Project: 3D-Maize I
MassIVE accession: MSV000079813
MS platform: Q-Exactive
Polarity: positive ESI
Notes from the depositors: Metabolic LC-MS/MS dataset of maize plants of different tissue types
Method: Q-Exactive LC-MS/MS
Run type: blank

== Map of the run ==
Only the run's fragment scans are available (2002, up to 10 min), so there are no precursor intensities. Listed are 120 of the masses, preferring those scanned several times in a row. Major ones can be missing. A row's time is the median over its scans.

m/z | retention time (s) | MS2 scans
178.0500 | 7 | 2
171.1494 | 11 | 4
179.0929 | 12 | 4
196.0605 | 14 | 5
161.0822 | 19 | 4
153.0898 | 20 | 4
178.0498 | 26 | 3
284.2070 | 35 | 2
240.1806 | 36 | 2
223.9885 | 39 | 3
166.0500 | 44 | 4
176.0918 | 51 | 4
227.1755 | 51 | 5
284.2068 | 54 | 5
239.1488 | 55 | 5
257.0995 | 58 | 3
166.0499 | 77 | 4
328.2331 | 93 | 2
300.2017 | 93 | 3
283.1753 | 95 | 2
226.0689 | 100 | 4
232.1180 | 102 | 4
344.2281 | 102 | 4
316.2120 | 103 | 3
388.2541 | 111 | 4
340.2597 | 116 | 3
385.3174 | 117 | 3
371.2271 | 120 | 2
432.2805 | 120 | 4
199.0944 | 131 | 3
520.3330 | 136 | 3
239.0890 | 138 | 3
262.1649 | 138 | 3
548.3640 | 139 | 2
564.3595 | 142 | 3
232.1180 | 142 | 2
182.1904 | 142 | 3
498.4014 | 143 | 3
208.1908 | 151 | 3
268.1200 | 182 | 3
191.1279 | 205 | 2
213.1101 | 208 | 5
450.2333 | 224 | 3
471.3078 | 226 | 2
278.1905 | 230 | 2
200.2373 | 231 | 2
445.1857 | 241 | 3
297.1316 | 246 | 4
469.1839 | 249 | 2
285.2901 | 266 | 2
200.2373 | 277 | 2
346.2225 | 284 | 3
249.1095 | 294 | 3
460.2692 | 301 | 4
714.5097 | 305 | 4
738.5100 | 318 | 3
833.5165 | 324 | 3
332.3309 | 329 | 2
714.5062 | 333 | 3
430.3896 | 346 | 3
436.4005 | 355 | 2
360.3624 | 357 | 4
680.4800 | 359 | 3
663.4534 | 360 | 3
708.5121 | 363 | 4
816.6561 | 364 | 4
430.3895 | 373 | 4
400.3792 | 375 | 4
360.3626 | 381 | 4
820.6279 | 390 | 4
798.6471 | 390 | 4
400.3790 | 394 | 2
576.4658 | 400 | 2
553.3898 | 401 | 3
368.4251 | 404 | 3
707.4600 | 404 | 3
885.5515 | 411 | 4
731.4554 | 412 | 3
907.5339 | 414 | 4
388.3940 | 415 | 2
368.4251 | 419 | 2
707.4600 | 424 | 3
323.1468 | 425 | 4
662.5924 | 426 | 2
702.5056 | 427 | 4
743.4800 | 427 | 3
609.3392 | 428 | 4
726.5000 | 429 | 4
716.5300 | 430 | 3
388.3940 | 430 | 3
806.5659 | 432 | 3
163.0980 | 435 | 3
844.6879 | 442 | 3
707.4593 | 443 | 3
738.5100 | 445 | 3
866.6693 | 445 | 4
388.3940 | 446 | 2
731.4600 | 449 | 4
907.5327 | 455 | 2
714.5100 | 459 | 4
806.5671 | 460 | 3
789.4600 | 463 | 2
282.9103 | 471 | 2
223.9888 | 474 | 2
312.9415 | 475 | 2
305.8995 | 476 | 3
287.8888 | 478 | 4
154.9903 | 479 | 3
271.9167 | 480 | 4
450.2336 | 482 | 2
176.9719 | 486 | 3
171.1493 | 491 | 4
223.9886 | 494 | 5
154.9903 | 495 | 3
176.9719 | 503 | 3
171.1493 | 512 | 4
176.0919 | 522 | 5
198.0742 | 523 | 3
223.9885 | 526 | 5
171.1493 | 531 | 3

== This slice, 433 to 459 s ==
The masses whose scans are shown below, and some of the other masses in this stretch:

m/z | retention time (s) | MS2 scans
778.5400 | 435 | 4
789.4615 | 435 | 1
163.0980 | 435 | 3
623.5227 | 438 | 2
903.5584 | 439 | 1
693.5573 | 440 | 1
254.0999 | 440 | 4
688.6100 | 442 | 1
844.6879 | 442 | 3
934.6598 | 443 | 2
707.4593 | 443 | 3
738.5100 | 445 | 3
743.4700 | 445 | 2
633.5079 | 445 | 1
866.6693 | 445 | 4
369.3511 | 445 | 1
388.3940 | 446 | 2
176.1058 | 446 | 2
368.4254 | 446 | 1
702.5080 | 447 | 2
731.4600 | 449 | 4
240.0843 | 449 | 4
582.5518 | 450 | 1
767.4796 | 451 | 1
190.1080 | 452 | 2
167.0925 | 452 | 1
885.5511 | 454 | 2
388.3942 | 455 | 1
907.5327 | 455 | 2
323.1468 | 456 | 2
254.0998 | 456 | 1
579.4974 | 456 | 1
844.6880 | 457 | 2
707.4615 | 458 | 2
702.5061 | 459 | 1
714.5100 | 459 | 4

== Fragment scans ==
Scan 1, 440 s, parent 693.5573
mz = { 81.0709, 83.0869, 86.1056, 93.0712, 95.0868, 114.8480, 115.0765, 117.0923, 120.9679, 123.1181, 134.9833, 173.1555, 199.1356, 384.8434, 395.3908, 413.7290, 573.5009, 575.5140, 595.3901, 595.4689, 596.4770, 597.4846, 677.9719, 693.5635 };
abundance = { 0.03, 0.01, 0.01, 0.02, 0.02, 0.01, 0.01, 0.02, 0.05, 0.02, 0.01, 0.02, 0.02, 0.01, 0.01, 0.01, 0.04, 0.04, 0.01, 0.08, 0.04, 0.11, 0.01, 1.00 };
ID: Small ions: 123.1181 C9H15+, 117.0923 C6H13O2+, 115.0765 C6H11O2+, 81.0709 C6H9+. No formula scored well. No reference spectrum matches.

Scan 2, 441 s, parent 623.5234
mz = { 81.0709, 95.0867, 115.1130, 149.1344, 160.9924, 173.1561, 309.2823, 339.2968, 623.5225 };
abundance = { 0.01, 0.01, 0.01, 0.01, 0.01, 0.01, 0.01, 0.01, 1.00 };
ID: Ion formula probably C36H72NaO6+. A better scan would help confirm this.

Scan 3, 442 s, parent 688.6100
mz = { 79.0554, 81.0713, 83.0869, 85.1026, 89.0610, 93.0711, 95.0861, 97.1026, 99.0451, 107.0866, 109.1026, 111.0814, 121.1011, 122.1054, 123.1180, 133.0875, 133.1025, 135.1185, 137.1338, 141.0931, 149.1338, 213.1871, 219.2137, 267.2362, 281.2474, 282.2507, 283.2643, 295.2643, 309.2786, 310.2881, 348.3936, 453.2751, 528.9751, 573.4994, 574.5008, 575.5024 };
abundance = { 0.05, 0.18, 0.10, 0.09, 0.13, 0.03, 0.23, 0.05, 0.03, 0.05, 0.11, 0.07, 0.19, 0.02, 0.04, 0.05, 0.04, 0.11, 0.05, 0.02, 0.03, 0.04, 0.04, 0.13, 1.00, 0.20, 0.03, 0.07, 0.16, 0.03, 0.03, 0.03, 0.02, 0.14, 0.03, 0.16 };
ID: Small ions: 121.1011 C9H13+, 111.0814 C7H11O+, 95.0861 C7H11+, 79.0554 C6H7+. No formula scored well. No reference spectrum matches.

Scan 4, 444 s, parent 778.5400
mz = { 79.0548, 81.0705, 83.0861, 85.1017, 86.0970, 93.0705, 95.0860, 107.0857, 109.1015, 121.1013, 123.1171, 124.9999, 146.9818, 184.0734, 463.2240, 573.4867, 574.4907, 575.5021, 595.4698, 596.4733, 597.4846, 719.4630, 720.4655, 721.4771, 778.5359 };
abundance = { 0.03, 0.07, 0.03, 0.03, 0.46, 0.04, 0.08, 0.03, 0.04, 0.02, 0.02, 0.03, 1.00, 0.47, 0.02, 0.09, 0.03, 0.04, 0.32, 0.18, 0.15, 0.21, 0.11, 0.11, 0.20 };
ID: C42H78NNaO8P+; most likely C42H78NO8P as [M+Na]+. No structure assigned. Likely class: Glycerophospholipids.
Annotated peaks:
  778.5359: C42H78NNaO8P+ precursor
  719.4630: C39H69NaO8P+ (C3H9N lost)
  575.5021: C35H68NaO4+
  573.4867: C35H66NaO4+
  146.9818: C2H5NaO4P+
  109.1015: C8H13+
  95.0860: C7H11+
  93.0705: C7H9+
  86.0970: C5H12N+
  81.0705: C6H9+

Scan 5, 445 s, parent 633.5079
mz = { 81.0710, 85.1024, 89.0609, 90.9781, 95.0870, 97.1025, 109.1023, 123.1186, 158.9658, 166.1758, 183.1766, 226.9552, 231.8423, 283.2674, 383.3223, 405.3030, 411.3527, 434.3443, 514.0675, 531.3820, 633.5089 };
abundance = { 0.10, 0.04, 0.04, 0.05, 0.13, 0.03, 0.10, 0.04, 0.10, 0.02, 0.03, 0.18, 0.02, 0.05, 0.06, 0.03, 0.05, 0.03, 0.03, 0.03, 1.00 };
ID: Small ions: 109.1023 C8H13+, 97.1025 C7H13+, 89.0609 C4H9O2+, 81.0710 C6H9+. Possible markers: 89.0609 (polyethylene glycol unit). No formula scored well. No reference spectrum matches.

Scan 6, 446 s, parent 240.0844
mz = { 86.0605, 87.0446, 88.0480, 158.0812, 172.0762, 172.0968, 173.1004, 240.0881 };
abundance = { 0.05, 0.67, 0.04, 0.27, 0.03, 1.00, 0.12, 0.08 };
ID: C9H15NNaO5+; most likely C9H15NO5 as [M+Na]+. No structure assigned. Likely class: Carboxylic acids and derivatives. Another ion of the same compound would help confirm this.
Annotated peaks:
  240.0881: C9H15NNaO5+ precursor
  172.0968: C8H14NO3+ (CHNaO2 lost)
  158.0812: C7H12NO3+ (C2H3NaO2 lost)
  87.0446: C4H7O2+
  86.0605: C4H8NO+

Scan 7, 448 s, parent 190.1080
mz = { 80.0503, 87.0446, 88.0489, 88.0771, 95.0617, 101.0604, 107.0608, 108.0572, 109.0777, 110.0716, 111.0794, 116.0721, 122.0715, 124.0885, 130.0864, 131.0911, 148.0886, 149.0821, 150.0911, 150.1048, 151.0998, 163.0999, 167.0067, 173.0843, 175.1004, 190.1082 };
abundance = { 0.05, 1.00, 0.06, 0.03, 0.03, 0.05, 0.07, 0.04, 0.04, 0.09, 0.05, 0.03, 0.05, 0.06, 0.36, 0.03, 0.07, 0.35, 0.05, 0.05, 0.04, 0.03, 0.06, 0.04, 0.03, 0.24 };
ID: Ion formula C8H16NO4+; adduct and structure open.
Annotated peaks:
  190.1082: C8H16NO4+ precursor
  149.0821: C6H13O4+ (C2H3N lost)
  130.0864: C6H12NO2+ (C2H4O2 lost)
  101.0604: C5H9O2+ (C3H7NO2 lost)
  87.0446: C4H7O2+
  80.0503: C5H6N+

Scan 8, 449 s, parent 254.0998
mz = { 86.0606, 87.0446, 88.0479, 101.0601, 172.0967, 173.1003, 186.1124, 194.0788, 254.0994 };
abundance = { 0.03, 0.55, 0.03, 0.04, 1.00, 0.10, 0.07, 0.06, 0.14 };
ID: C10H17NNaO5+; most likely C10H17NO5 as [M+Na]+. No structure assigned. Likely class: Carboxylic acids and derivatives. Another ion of the same compound would help confirm this.
Annotated peaks:
  254.0994: C10H17NNaO5+ precursor
  194.0788: C8H13NNaO3+ (C2H4O2 lost)
  172.0967: C8H14NO3+ (C2H3NaO2 lost)
  101.0601: C5H9O2+
  87.0446: C4H7O2+

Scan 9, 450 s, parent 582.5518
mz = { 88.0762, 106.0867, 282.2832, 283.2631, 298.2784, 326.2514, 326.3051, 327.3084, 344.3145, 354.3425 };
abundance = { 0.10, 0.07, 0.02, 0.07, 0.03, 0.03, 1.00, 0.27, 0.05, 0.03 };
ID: Small ions: 106.0867 C4H12NO2+, 88.0762 C4H10NO+. No formula scored well. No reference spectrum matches.

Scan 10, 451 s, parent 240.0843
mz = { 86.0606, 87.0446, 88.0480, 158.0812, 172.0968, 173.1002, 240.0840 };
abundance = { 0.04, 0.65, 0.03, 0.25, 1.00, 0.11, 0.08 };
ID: C9H15NNaO5+; most likely C9H15NO5 as [M+Na]+. No structure assigned. Likely class: Carboxylic acids and derivatives. Another ion of the same compound would help confirm this.
Annotated peaks:
  240.0840: C9H15NNaO5+ precursor
  172.0968: C8H14NO3+ (CHNaO2 lost)
  158.0812: C7H12NO3+ (C2H3NaO2 lost)
  87.0446: C4H7O2+
  86.0606: C4H8NO+

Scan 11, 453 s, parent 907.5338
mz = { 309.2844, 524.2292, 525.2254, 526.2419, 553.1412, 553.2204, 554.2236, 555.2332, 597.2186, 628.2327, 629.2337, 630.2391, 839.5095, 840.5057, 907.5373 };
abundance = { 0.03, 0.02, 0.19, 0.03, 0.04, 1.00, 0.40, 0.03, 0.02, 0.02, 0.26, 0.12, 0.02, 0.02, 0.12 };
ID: Ion formula probably C55H72N4NaO6+.
Annotated peaks:
  907.5373: C55H72N4NaO6+ precursor
  553.2204: C30H32N3NaO6+•
  553.1412: C32H22N2NaO6+
Ranked candidates for C55H72N4O6 [M+Na]+:
  Pheophytin-b, C=Cc1c(C)c2cc3nc(c4c5[nH]c(cc6nc(cc1[nH]2)C(C=O)=C6CC)c(C)c5C(=O)C4C(=O)OC)C(CCC(=O)OCC=C(C)CCCC(C)CCCC(C)CCCC(C)C)C3C 0.13
  not listed 0.87

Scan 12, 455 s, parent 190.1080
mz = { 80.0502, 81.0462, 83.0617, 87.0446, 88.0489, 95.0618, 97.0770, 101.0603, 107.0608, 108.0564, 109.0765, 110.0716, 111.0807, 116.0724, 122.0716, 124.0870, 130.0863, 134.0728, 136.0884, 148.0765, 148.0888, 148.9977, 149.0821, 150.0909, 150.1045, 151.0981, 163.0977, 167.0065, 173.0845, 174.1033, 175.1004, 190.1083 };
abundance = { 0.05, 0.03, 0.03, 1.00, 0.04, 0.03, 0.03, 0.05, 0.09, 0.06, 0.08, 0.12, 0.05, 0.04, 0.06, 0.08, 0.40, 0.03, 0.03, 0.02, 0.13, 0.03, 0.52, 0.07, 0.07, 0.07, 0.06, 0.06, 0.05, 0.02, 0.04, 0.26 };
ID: Ion formula C8H16NO4+; adduct and structure open.
Annotated peaks:
  190.1083: C8H16NO4+ precursor
  163.0977: C7H15O4+ (HCN lost)
  151.0981: C6H15O4+ (C2HN lost)
  149.0821: C6H13O4+ (C2H3N lost)
  130.0863: C6H12NO2+ (C2H4O2 lost)
  111.0807: C7H11O+ (CH5NO3 lost)
  101.0603: C5H9O2+ (C3H7NO2 lost)
  87.0446: C4H7O2+
  80.0502: C5H6N+

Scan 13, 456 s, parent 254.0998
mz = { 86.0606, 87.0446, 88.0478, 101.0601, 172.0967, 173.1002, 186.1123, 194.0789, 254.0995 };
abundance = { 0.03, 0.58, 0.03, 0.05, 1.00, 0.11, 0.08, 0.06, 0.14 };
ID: C10H17NNaO5+; most likely C10H17NO5 as [M+Na]+. No structure assigned. Likely class: Carboxylic acids and derivatives. Another ion of the same compound would help confirm this.
Annotated peaks:
  254.0995: C10H17NNaO5+ precursor
  194.0789: C8H13NNaO3+ (C2H4O2 lost)
  172.0967: C8H14NO3+ (C2H3NaO2 lost)
  101.0601: C5H9O2+
  87.0446: C4H7O2+

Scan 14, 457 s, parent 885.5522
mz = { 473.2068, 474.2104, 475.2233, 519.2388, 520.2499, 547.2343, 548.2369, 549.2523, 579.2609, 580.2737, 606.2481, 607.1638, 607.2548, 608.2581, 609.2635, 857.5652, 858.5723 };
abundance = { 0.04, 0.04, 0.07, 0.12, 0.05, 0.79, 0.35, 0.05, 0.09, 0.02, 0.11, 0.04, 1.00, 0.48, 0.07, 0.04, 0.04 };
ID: C55H73N4O6+; most likely C55H72N4O6 as [M+H]+. No structure assigned.

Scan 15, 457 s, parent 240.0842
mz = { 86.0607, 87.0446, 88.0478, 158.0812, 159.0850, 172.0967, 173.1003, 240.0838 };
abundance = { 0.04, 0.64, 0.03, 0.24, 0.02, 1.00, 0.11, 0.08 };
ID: C9H15NNaO5+; most likely C9H15NO5 as [M+Na]+. No structure assigned. Likely class: Carboxylic acids and derivatives. Another ion of the same compound would help confirm this.
Annotated peaks:
  240.0838: C9H15NNaO5+ precursor
  172.0967: C8H14NO3+ (CHNaO2 lost)
  158.0812: C7H12NO3+ (C2H3NaO2 lost)
  87.0446: C4H7O2+

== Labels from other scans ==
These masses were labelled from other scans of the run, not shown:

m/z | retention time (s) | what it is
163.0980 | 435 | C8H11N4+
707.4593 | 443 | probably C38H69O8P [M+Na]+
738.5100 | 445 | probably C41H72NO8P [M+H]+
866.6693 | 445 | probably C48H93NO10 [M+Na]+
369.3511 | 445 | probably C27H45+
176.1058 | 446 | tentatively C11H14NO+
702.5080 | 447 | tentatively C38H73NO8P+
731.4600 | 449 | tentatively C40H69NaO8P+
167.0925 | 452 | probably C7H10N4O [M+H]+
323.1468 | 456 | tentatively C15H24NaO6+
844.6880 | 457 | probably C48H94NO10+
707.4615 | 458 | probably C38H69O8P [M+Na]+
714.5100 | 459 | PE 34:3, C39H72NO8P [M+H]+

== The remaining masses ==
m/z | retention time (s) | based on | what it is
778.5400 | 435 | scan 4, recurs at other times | probably C42H78NO8P [M+Na]+ (perhaps background, or a peak's tail)
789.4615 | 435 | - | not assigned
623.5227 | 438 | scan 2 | tentatively C36H72NaO6+
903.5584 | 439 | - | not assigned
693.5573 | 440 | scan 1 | not assigned
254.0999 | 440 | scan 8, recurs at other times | probably C10H17NO5 [M+Na]+ (perhaps background, or a peak's tail)
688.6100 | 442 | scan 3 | not assigned
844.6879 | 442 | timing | probably [M+H]+ of the molecule that gives 866.6693 (C48H93NO10)
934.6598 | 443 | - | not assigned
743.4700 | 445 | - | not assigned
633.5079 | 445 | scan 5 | not assigned
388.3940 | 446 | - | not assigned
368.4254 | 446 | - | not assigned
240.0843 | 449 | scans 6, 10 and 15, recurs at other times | probably C9H15NO5 [M+Na]+ (perhaps background, or a peak's tail)
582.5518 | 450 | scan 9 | not assigned
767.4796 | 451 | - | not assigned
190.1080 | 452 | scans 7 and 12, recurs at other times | C8H16NO4+ (perhaps background, or a peak's tail)
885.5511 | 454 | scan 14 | probably C55H72N4O6 [M+H]+
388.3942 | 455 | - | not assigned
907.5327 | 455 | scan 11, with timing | probably [M+Na]+ of the molecule that gives 885.5511 (C55H72N4O6)
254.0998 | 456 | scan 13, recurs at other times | probably C10H17NO5 [M+Na]+ (perhaps background, or a peak's tail)
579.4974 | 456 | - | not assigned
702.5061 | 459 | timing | probably [M+NH4]+ of the molecule that gives 707.4615 (C38H69O8P)

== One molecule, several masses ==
- At 445 s, 2 masses probably come from one molecule, C48H93NO10: 866.6693 [M+Na]+ and 844.6879 [M+H]+.
- At 454 s, 2 masses probably come from one molecule, C55H72N4O6: 885.5511 [M+H]+ and 907.5327 [M+Na]+.
- At 458 s, 2 masses probably come from one molecule, C38H69O8P: 707.4615 [M+Na]+ and 702.5061 [M+NH4]+.